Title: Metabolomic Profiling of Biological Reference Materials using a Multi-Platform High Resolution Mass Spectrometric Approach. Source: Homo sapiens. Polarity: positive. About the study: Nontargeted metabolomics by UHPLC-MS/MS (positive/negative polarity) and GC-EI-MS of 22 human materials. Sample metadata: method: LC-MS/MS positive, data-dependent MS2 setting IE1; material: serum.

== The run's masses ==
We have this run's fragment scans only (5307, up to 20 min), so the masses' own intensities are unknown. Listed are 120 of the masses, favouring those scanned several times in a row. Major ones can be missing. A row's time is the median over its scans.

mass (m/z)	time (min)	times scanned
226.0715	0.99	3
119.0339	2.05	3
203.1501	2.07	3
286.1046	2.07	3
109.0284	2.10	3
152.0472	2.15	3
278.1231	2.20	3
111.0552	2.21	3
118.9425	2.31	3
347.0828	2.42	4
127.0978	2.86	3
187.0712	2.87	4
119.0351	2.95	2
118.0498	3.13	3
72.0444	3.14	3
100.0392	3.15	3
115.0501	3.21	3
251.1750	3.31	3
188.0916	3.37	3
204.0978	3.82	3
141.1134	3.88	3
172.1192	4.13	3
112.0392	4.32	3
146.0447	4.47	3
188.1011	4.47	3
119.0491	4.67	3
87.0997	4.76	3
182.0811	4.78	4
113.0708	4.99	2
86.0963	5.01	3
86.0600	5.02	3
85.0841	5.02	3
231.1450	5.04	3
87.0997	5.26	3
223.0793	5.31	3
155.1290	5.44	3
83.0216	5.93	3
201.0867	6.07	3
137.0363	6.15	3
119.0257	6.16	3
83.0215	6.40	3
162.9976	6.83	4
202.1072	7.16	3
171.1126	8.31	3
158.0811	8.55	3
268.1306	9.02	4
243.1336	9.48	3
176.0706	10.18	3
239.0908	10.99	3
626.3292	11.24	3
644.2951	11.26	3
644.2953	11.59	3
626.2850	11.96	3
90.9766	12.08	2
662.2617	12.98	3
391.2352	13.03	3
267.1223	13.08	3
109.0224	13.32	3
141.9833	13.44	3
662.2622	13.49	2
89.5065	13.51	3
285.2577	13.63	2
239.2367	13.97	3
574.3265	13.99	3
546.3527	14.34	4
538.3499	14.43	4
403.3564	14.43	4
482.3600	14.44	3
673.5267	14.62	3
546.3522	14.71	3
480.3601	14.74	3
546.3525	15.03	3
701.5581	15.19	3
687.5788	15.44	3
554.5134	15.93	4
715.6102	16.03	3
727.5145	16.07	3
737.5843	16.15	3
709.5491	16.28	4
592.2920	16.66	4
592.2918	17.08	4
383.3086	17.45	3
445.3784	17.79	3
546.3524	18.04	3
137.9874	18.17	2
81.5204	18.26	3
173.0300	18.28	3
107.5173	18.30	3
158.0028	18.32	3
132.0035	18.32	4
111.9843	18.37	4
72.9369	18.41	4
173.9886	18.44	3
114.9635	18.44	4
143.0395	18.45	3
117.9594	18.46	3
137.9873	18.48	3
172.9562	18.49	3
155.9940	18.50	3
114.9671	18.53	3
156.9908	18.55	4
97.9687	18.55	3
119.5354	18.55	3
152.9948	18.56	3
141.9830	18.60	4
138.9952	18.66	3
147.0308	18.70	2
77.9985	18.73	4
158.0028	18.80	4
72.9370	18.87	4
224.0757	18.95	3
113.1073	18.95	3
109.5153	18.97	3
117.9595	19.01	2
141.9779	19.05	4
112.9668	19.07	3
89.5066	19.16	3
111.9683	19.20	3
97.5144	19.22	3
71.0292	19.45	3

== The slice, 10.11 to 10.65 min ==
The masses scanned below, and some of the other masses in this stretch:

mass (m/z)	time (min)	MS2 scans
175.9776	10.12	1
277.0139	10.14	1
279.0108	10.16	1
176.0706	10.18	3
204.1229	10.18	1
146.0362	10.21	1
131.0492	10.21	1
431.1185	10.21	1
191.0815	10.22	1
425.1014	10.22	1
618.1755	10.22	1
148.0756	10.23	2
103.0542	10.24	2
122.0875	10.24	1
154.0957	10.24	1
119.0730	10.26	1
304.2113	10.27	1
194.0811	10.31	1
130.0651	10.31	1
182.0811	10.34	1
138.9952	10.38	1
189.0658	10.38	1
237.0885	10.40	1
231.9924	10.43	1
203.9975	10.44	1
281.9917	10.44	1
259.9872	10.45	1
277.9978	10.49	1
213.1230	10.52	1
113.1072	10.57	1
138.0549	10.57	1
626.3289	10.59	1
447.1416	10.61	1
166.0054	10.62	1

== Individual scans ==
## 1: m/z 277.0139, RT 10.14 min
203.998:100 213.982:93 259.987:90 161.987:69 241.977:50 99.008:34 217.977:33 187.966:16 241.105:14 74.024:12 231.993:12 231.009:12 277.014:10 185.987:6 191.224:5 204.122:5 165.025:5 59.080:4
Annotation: Likely formula C10H10Cl2N2O3 ([M+H]+, ion C10H11Cl2N2O3+). Class: Organooxygen compounds.
Ranked candidates for C10H10Cl2N2O3 [M+H]+:
- Nc1cc(Cl)c(Cl)cc1C(=O)CC(N)C(=O)O (in silico): 6%
- Nc1c(Cl)cc(Cl)cc1C(=O)CC(N)C(=O)O (in silico): 6%
- not listed: 88%
Peak assignments:
- 277.014 = C10H11Cl2N2O3+ (precursor)
- 259.987 = C10H8Cl2NO3+
- 241.977 = C10H6Cl2NO2+
- 231.993 = C9H8Cl2NO2+
- 231.009 = C9H9Cl2N2O+
- 217.977 = C8H6Cl2NO2+
- 213.982 = C9H6Cl2NO+
- 203.998 = C8H8Cl2NO+
- 187.966 = C7H4Cl2NO+
- 185.987 = C8H6Cl2N+
- 161.987 = C6H6Cl2N+
- 99.008 = C4H3O3+
- 74.024 = C2H4NO2+

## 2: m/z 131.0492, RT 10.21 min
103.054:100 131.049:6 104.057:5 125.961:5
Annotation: The ion is C9H7O+.
Peak assignments:
- 131.049 = C9H7O+ (precursor)
- 103.054 = C8H7+

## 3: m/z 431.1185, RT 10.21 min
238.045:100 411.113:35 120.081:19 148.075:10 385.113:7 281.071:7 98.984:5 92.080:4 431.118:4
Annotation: Mass differences fit HF to 411.113. Fragments with one fitting formula: 120.081 C8H10N+. Often a marker: 120.081 (phenylalanine immonium); isomers are possible.

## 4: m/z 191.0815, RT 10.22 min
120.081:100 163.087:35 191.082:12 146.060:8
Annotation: Tentative composition C10H11N2O2+. This ion alone may not settle the call.
Peak assignments:
- 191.082 = C10H11N2O2+ (precursor)
- 163.087 = C9H11N2O+
- 146.060 = C9H8NO+
- 120.081 = C8H10N+

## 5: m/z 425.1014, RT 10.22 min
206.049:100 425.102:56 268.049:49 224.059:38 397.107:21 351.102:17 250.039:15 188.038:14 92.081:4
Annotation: Mass differences fit CO to 397.107, C2H2O3 to 351.102.

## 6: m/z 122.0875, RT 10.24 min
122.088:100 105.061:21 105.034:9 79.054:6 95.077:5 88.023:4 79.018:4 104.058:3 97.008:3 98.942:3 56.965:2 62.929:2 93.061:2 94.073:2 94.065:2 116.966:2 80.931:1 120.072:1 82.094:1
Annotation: Mass differences fit NH3 to 105.061, HCN to 95.077.

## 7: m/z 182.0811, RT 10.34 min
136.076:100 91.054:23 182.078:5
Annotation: [M+H]+ of C9H11NO3; best candidate, uncertain: O=C(O)C(Cc1ccccc1)NO. Class: Carboxylic acids and derivatives.
Ranked candidates for C9H11NO3 [M+H]+:
- O=C(O)C(Cc1ccccc1)NO: 66%
- N,2-dihydroxy-3-phenylpropanamide, O=C(NO)C(O)Cc1ccccc1: 3%
- not listed: 31%
Peak assignments:
- 136.076 = C8H10NO+
- 91.054 = C7H7+

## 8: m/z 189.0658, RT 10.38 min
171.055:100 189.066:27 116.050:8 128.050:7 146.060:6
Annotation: Likely formula C10H8N2O2 ([M+H]+, ion C10H9N2O2+).
Peak assignments:
- 189.066 = C10H9N2O2+ (precursor)
- 171.055 = C10H7N2O+
- 146.060 = C9H8NO+
- 128.050 = C9H6N+
- 116.050 = C8H6N+

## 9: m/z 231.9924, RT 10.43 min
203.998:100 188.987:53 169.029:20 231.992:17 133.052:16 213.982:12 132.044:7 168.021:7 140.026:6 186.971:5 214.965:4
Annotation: The ion is C9H8Cl2NO2+.
Peak assignments:
- 231.992 = C9H8Cl2NO2+ (precursor)
- 214.965 = C9H5Cl2O2+
- 213.982 = C9H6Cl2NO+
- 203.998 = C8H8Cl2NO+
- 188.987 = C8H7Cl2O+
- 186.971 = C8H5Cl2O+
- 169.029 = C8H8ClNO+•
- 168.021 = C8H7ClNO+
- 140.026 = C7H7ClN+
- 133.052 = C8H7NO+•
- 132.044 = C8H6NO+

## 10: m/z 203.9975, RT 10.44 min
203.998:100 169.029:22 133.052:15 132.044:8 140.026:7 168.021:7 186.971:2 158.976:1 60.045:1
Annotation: The ion is C8H8Cl2NO+.
Ranked candidates for C8H9Cl2NO2 [M+H-H2O]+:
- NCC(O)c1cc(Cl)c(O)c(Cl)c1 (in silico): 15%
- 4-(2-amino-1-hydroxyethyl)-3,5-dichlorophenol, NCC(O)c1c(Cl)cc(O)cc1Cl: 7%
- not listed: 78%
Peak assignments:
- 203.998 = C8H8Cl2NO+ (precursor)
- 186.971 = C8H5Cl2O+
- 169.029 = C8H8ClNO+•
- 168.021 = C8H7ClNO+
- 158.976 = C7H5Cl2+
- 140.026 = C7H7ClN+
- 60.045 = C2H6NO+

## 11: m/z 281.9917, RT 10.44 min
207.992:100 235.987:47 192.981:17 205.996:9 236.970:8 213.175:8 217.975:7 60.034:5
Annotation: Mass differences fit CH2O2 to 235.987, C2H2O3 to 207.992. Formula candidates: C7H10NO7P2+, score 0.12.

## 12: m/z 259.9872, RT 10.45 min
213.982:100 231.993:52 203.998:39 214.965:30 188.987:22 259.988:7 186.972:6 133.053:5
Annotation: The ion is C10H8Cl2NO3+. Class: Carboxylic acids and derivatives.
Peak assignments:
- 259.988 = C10H8Cl2NO3+ (precursor)
- 231.993 = C9H8Cl2NO2+
- 214.965 = C9H5Cl2O2+
- 213.982 = C9H6Cl2NO+
- 203.998 = C8H8Cl2NO+
- 188.987 = C8H7Cl2O+

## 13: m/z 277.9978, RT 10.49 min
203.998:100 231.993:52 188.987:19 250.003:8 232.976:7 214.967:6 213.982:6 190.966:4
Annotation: Likely formula C10H9Cl2NO4 ([M+H]+, ion C10H10Cl2NO4+).
Ranked candidates for C10H9Cl2NO4 [M+H]+:
- O=CNC(Cc1cc(Cl)c(O)c(Cl)c1)C(=O)O (in silico): 21%
- not listed: 79%
Peak assignments:
- 250.003 = C9H10Cl2NO3+
- 232.976 = C9H7Cl2O3+
- 231.993 = C9H8Cl2NO2+
- 214.967 = C9H5Cl2O2+
- 213.982 = C9H6Cl2NO+
- 203.998 = C8H8Cl2NO+
- 190.966 = C7H5Cl2O2+
- 188.987 = C8H7Cl2O+

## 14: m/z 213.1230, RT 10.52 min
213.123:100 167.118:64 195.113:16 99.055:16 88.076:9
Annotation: Likely formula C10H16N2O3 ([M+H]+, ion C10H17N2O3+).
Peak assignments:
- 213.123 = C10H17N2O3+ (precursor)
- 195.113 = C10H15N2O2+
- 167.118 = C9H15N2O+
- 99.055 = C4H7N2O+
- 88.076 = C4H10NO+

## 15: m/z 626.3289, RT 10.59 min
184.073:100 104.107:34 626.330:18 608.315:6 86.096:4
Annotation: Likely formula C28H52NO12P ([M+H]+, ion C28H53NO12P+).
Peak assignments:
- 626.330 = C28H53NO12P+ (precursor)
- 184.073 = C5H15NO4P+
- 104.107 = C5H14NO+
- 86.096 = C5H12N+

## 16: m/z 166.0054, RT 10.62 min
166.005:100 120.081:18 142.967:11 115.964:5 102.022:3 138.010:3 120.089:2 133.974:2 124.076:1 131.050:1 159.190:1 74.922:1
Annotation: Mass differences fit CO to 138.010.

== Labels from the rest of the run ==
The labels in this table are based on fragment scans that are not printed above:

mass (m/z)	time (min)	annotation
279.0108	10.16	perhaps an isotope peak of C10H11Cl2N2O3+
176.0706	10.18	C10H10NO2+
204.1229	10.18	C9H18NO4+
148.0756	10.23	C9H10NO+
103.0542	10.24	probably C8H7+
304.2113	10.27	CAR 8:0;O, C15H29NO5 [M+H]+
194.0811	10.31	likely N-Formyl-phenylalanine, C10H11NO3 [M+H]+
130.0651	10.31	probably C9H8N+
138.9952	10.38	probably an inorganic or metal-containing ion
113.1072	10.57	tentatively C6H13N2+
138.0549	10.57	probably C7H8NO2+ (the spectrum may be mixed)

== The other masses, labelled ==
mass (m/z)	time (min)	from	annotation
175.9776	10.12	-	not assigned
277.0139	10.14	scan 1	probably C10H10Cl2N2O3 [M+H]+
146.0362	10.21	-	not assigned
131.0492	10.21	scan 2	C9H7O+
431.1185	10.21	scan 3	not assigned
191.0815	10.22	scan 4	tentatively C10H11N2O2+
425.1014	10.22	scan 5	not assigned
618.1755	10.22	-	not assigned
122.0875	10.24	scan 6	not assigned
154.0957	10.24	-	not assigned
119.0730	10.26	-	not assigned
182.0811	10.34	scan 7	tentatively O=C(O)C(Cc1ccccc1)NO, C9H11NO3 [M+H]+
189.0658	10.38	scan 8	probably C10H8N2O2 [M+H]+
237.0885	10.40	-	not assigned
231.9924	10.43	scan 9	C9H8Cl2NO2+
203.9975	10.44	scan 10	C8H8Cl2NO+
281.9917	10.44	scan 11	not assigned
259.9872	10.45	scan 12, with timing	probably [M+H-H2O]+ of the molecule that gives 277.9978 (C10H9Cl2NO4)
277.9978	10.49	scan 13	probably C10H9Cl2NO4 [M+H]+
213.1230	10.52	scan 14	probably C10H16N2O3 [M+H]+
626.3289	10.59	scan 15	probably C28H52NO12P [M+H]+
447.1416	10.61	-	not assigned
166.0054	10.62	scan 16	not assigned

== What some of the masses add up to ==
- At 10.49 min, 2 masses probably come from one molecule, C10H9Cl2NO4: 277.9978 [M+H]+ and 259.9872 [M+H-H2O]+.